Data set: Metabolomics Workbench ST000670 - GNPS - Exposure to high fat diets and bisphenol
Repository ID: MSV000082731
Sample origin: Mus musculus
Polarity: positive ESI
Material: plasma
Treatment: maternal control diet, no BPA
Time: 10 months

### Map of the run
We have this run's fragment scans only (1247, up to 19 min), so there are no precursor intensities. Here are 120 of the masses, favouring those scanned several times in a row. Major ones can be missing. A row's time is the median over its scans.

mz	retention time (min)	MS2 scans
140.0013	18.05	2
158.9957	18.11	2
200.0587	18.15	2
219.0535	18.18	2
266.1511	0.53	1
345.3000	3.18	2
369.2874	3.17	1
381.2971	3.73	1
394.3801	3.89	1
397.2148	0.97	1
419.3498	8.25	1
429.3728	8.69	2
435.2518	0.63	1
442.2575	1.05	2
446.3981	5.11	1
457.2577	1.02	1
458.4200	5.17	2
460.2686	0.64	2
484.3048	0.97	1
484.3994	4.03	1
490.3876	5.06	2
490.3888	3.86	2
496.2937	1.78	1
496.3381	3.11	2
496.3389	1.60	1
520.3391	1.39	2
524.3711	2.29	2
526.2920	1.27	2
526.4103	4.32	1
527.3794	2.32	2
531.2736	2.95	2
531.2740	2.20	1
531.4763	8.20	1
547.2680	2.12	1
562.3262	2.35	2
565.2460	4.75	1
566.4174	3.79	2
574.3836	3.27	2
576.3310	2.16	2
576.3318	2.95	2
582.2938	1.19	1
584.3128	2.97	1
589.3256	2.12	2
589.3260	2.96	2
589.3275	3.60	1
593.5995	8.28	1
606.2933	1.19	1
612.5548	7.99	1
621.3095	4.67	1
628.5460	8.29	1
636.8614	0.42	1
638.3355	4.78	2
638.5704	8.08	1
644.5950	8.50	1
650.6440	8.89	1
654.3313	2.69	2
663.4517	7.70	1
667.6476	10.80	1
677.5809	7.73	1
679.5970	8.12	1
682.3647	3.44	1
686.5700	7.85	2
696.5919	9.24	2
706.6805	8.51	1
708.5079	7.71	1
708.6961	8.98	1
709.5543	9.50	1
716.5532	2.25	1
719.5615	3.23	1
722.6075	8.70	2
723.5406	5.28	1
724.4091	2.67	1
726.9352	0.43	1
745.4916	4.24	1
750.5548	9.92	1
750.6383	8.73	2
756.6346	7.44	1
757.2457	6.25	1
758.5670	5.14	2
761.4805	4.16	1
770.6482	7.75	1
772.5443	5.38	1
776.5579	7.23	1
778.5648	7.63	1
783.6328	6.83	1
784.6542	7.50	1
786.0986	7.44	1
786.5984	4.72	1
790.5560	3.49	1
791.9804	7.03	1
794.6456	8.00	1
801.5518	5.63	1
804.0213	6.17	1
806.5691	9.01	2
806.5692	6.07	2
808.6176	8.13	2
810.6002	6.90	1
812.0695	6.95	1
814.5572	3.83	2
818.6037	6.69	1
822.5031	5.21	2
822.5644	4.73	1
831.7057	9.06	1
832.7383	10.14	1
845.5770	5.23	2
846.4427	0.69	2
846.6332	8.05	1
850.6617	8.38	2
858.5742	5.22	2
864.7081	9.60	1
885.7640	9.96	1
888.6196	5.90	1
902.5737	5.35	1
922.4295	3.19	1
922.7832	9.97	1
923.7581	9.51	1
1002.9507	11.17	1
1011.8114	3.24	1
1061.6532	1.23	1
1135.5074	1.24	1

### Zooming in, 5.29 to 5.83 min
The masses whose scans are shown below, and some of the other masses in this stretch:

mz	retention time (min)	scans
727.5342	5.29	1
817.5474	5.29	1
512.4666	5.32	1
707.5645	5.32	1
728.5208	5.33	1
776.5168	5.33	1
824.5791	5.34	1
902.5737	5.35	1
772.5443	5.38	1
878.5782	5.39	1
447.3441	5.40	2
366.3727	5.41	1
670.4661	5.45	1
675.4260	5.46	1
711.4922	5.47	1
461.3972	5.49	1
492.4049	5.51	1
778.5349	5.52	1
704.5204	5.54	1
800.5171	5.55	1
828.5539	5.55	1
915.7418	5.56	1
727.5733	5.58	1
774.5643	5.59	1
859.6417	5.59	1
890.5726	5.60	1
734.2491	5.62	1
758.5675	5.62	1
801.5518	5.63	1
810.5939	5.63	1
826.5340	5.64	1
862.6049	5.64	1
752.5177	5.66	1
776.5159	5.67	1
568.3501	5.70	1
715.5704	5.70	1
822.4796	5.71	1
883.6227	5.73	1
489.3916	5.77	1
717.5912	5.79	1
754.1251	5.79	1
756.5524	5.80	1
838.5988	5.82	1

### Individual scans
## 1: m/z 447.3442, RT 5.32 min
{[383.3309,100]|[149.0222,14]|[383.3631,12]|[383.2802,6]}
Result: Likely formula C28H46O4 ([M+H]+, ion C28H47O4+). This scan alone may not settle the call.
Peak assignments: 383.3309 C27H43O+ (CH2O2 + H2O lost)

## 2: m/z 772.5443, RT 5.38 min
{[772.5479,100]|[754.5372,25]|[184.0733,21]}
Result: Tentatively the lipid PC 34:3;O (C42H78NO9P, [M+H]+). This scan alone may not settle the call.
Peak assignments: 184.0733 C5H15NO4P+; 754.5372 C42H77NO8P+ (H2O lost); 772.5479 C42H79NO9P+ precursor

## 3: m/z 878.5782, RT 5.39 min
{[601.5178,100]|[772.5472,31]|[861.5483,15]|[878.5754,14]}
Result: Ion formula C45H85NO13P+; adduct and structure open.
Peak assignments: 601.5178 C39H69O4+; 772.5472 C42H79NO9P+; 861.5483 C45H82O13P+ (NH3 lost); 878.5754 C45H85NO13P+ precursor

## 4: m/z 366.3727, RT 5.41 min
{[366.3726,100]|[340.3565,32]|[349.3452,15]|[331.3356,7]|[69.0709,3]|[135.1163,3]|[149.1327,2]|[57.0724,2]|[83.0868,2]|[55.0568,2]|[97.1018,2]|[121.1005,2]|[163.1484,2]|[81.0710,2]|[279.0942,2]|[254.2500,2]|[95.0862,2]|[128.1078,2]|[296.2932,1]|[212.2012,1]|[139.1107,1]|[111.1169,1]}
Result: Tentatively the lipid FA 24:1 amide (C24H47NO, [M+H]+).
Peak assignments: 69.0709 C5H9+; 81.0710 C6H9+; 83.0868 C6H11+; 95.0862 C7H11+; 97.1018 C7H13+; 111.1169 C8H15+; 121.1005 C9H13+; 128.1078 C7H14NO+; 135.1163 C10H15+; 139.1107 C9H15O+; 149.1327 C11H17+; 163.1484 C12H19+; 212.2012 C13H26NO+; 254.2500 C16H32NO+; 296.2932 C19H38NO+ (C5H10 lost); 331.3356 C24H43+ (H2O + NH3 lost); 340.3565 C22H46NO+ (C2H2 lost); 349.3452 C24H45O+ (NH3 lost); 366.3726 C24H48NO+ precursor

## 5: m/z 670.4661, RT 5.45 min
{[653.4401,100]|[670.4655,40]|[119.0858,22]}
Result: Likely formula C40H60O7 ([M+NH4]+, ion C40H64NO7+).
Peak assignments: 119.0858 C9H11+; 653.4401 C40H61O7+ (NH3 lost); 670.4655 C40H64NO7+ precursor

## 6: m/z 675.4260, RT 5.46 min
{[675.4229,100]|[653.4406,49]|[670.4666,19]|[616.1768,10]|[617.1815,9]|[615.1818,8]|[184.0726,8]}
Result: Appears at about the same time as scan 5, and the two masses fit one molecule, C40H60O7, as [M+NH4]+ there and [M+Na]+ here. So this ion is probably C40H60NaO7+.

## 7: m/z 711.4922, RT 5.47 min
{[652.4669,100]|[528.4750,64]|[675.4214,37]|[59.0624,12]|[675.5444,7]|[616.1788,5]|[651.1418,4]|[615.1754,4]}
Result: Tentative composition C42H67N2O7+. Another ion of the same compound would help confirm this.

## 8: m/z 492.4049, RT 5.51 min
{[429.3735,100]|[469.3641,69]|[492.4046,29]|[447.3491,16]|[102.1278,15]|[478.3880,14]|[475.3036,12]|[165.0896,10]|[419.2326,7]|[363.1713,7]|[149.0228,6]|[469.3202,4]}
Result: Tentative composition C30H54NO4+. This spectrum alone may not be enough to confirm it.
Peak assignments: 149.0228 C8H5O3+; 429.3735 C29H49O2+ (CH5NO2 lost); 447.3491 C28H47O4+ (C2H7N lost); 478.3880 C29H52NO4+ (CH2 lost); 492.4046 C30H54NO4+ precursor
Structure candidates for C30H50O4 [M+NH4]+, most likely first: Diundecyl phthalate, CCCCCCCCCCCOC(=O)c1ccccc1C(=O)OCCCCCCCCCCC: 0.10; 4-O-decan-2-yl 1-O-dodecyl benzene-1,4-dicarboxylate, CCCCCCCCCCCCOC(=O)c1ccc(C(=O)OC(C)CCCCCCCC)cc1: 0.03; none of these: 0.87

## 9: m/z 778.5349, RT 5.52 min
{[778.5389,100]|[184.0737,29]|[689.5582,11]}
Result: Likely formula C44H76NO8P ([M+H]+, ion C44H77NO8P+).
Peak assignments: 184.0737 C5H15NO4P+; 778.5389 C44H77NO8P+ precursor

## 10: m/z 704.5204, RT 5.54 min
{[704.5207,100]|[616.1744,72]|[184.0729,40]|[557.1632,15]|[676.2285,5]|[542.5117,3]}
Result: PC 30:1, C38H74NO8P, [M+H]+; phosphatidylcholine by its class-specific fragments. Only the total of carbons and double bonds is known.
Peak assignments: 184.0729 C5H15NO4P+; 542.5117 C33H68NO4+; 704.5207 C38H75NO8P+ precursor

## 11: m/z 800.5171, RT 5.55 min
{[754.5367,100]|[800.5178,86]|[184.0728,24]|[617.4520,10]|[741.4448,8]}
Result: Comes out with scan 9, and the two masses fit one molecule, C44H76NO8P, as [M+H]+ there and [M+Na]+ here. The ion is then C44H76NNaO8P+.

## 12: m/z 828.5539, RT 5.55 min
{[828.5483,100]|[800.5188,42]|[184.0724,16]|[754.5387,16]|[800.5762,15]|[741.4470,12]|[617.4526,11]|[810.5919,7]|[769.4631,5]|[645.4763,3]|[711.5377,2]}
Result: Tentative composition C48H79NO8P+.
Peak assignments: 184.0724 C5H15NO4P+; 741.4470 C43H66O8P+ (C5H13N lost); 800.5188 C46H75NO8P+ (C2H4 lost); 828.5483 C48H79NO8P+ precursor

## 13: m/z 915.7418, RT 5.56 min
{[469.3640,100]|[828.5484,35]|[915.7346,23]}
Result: Ion formula C58H100NaO6+; adduct and structure open. This scan alone may not settle the call.
Peak assignments: 469.3640 C29H50NaO3+; 915.7346 C58H100NaO6+ precursor

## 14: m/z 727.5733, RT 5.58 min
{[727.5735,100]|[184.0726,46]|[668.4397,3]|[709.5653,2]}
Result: Lipid: SM 36:3;O2 (C41H79N2O6P, [M+H]+).
Peak assignments: 184.0726 C5H15NO4P+; 709.5653 C41H78N2O5P+ (H2O lost); 727.5735 C41H80N2O6P+ precursor

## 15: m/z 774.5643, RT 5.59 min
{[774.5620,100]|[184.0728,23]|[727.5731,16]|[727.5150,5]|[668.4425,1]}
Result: Likely formula C42H80NO9P ([M+H]+, ion C42H81NO9P+).
Peak assignments: 184.0728 C5H15NO4P+; 727.5150 C40H74NO8P+•; 774.5620 C42H81NO9P+ precursor

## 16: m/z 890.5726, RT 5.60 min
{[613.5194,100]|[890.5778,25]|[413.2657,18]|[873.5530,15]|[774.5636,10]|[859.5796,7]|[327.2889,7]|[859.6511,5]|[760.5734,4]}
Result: Fragments are those of a phosphatidylinositol. Mass fits PI 37:4, C46H81O13P, as [M+NH4]+.
Peak assignments: 327.2889 C20H39O3+; 413.2657 C19H42O7P+; 613.5194 C40H69O4+; 774.5636 C42H81NO9P+; 873.5530 C46H82O13P+ (NH3 lost); 890.5778 C46H85NO13P+ precursor

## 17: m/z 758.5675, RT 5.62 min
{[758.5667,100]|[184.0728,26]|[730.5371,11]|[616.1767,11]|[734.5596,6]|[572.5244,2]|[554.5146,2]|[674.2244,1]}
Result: phosphatidylcholine; PC 34:2; C42H80NO8P; [M+H]+.
Peak assignments: 184.0728 C5H15NO4P+; 554.5146 C34H68NO4+; 572.5244 C34H70NO5+; 730.5371 C40H77NO8P+ (C2H4 lost); 758.5667 C42H81NO8P+ precursor

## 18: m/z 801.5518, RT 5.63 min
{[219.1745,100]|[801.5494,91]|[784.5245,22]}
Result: Tentatively Irganox 3114, CC(C)(C)c1cc(Cn2c(=O)n(Cc3cc(C(C)(C)C)c(O)c(C(C)(C)C)c3)c(=O)n(Cc3cc(C(C)(C)C)c(O)c(C(C)(C)C)c3)c2=O)cc(C(C)(C)C)c1O (C48H69N3O6, [M+NH4]+).
Peak assignments: 219.1745 C15H23O+; 784.5245 C48H70N3O6+ (NH3 lost); 801.5494 C48H73N4O6+ precursor
Structure candidates for C48H69N3O6 [M+NH4]+, most likely first: Irganox 3114, CC(C)(C)c1cc(Cn2c(=O)n(Cc3cc(C(C)(C)C)c(O)c(C(C)(C)C)c3)c(=O)n(Cc3cc(C(C)(C)C)c(O)c(C(C)(C)C)c3)c2=O)cc(C(C)(C)C)c1O: 0.65; none of these: 0.35

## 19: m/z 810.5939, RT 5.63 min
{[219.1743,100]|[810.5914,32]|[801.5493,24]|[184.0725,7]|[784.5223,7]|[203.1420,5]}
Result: Tentative composition C46H85NO8P+. This scan alone may not settle the call.
Peak assignments: 184.0725 C5H15NO4P+; 203.1420 C14H19O+; 219.1743 C15H23O+

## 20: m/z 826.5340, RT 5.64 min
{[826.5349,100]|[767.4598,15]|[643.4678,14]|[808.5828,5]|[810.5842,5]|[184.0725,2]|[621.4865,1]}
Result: Likely formula C46H78NO8P ([M+Na]+, ion C46H78NNaO8P+). Class: Glycerophospholipids.
Peak assignments: 767.4598 C43H69NaO8P+ (C3H9N lost); 826.5349 C46H78NNaO8P+ precursor

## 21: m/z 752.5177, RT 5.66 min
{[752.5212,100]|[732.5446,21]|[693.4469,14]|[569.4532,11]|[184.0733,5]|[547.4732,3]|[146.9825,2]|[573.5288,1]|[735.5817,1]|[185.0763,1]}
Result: Tentative composition C40H76NNaO8P+.
Peak assignments: 146.9825 C2H5NaO4P+; 573.5288 C38H69O3+; 693.4469 C37H67NaO8P+ (C3H9N lost); 752.5212 C40H76NNaO8P+ precursor

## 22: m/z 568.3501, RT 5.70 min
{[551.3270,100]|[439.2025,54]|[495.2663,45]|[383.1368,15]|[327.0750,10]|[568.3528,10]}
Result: Likely formula C34H47O4P ([M+NH4]+, ion C34H51NO4P+).
Peak assignments: 439.2025 C26H32O4P+; 495.2663 C30H40O4P+ (C4H11N lost); 551.3270 C34H48O4P+ (NH3 lost); 568.3528 C34H51NO4P+ precursor
Structure candidates for C34H47O4P [M+NH4]+, most likely first: bis(2,4-ditert-butylphenyl) phenyl phosphate, CC(C)(C)c1ccc(OP(=O)(Oc2ccccc2)Oc2ccc(C(C)(C)C)cc2C(C)(C)C)c(C(C)(C)C)c1: 0.22; CC(C)(C)c1ccc(OP(=O)(Oc2ccc(C(C)(C)C)cc2)Oc2ccc(C(C)(C)C)cc2C(C)(C)C)cc1 (in silico): 0.12; none of these: 0.66

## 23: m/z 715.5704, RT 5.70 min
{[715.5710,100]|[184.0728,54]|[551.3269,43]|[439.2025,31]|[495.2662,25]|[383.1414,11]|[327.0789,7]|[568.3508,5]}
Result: Lipid: SM 35:2;O2 (C40H79N2O6P, [M+H]+). Only the total of carbons and double bonds is known.
Peak assignments: 184.0728 C5H15NO4P+; 715.5710 C40H80N2O6P+ precursor

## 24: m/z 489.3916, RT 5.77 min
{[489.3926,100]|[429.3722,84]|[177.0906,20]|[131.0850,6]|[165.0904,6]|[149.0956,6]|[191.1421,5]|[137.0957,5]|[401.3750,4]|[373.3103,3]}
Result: Ion formula C31H53O4+; adduct and structure open.
Peak assignments: 131.0850 C10H11+; 137.0957 C9H13O+; 149.0956 C10H13O+; 165.0904 C10H13O2+; 177.0906 C11H13O2+; 191.1421 C13H19O+; 373.3103 C25H41O2+; 429.3722 C29H49O2+ (C2H4O2 lost); 489.3926 C31H53O4+ precursor

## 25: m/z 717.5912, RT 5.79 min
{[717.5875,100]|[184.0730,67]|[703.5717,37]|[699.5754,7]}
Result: Lipid: SM 35:1;O2 (C40H81N2O6P, [M+H]+). Only the total of carbons and double bonds is known.
Peak assignments: 184.0730 C5H15NO4P+; 699.5754 C40H80N2O5P+ (H2O lost); 703.5717 C39H80N2O6P+ (CH2 lost); 717.5875 C40H82N2O6P+ precursor

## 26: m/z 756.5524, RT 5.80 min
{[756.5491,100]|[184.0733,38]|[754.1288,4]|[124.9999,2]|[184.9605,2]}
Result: Fragments are those of a phosphatidylcholine. Mass fits PC 34:3, C42H78NO8P, as [M+H]+.
Peak assignments: 124.9999 C2H6O4P+; 184.0733 C5H15NO4P+; 756.5491 C42H79NO8P+ precursor

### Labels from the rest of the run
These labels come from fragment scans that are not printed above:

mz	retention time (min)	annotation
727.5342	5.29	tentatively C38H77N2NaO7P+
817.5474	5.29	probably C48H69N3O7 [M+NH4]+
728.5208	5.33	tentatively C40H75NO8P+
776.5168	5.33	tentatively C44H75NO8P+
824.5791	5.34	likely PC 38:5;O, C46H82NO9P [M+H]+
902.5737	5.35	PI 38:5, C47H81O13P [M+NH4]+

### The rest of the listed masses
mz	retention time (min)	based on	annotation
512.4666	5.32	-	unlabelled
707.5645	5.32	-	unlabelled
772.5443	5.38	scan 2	tentatively PC 34:3;O, C42H78NO9P [M+H]+
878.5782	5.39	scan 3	C45H85NO13P+
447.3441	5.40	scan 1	probably C28H46O4 [M+H]+
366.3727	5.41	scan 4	tentatively FA 24:1 amide, C24H47NO [M+H]+, usually a lab contaminant
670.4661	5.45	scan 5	probably C40H60O7 [M+NH4]+
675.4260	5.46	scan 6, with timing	probably [M+Na]+ of the molecule that gives 670.4661 (C40H60O7)
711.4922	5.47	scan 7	tentatively C42H67N2O7+
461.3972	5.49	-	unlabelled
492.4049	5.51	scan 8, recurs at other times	tentatively C30H54NO4+ (perhaps background, or a peak's tail)
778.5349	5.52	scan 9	probably C44H76NO8P [M+H]+
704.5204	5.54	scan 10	PC 30:1, C38H74NO8P [M+H]+
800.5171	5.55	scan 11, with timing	probably [M+Na]+ of the molecule that gives 778.5349 (C44H76NO8P)
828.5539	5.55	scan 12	tentatively C48H79NO8P+
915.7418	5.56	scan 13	probably C58H100NaO6+
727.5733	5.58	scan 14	SM 36:3;O2, C41H79N2O6P [M+H]+
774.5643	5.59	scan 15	probably C42H80NO9P [M+H]+
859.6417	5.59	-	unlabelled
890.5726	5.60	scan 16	PI 37:4, C46H81O13P [M+NH4]+
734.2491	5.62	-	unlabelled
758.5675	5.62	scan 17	PC 34:2, C42H80NO8P [M+H]+
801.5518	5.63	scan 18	tentatively Irganox 3114, C48H69N3O6 [M+NH4]+, usually a lab contaminant
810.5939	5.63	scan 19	tentatively C46H85NO8P+
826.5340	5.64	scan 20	probably C46H78NO8P [M+Na]+
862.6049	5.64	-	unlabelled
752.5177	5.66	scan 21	tentatively C40H76NNaO8P+
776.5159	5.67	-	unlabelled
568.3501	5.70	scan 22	probably C34H47O4P [M+NH4]+
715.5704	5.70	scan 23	SM 35:2;O2, C40H79N2O6P [M+H]+
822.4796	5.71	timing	probably [M+K]+ of the molecule that gives 801.5518 (tentatively Irganox 3114), usually a lab contaminant
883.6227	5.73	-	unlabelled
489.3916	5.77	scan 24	C31H53O4+
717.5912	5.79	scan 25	SM 35:1;O2, C40H81N2O6P [M+H]+
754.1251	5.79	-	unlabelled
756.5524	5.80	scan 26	PC 34:3, C42H78NO8P [M+H]+
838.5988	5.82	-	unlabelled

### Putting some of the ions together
- At 5.45 min, 2 masses probably come from one molecule, C40H60O7: 670.4661 [M+NH4]+ and 675.4260 [M+Na]+.
- At 5.52 min, 2 masses probably come from one molecule, C44H76NO8P: 778.5349 [M+H]+ and 800.5171 [M+Na]+.
- At 5.63 min, 2 masses probably come from one molecule, tentatively Irganox 3114 (C48H69N3O6), usually a lab contaminant: 801.5518 [M+NH4]+ and 822.4796 [M+K]+.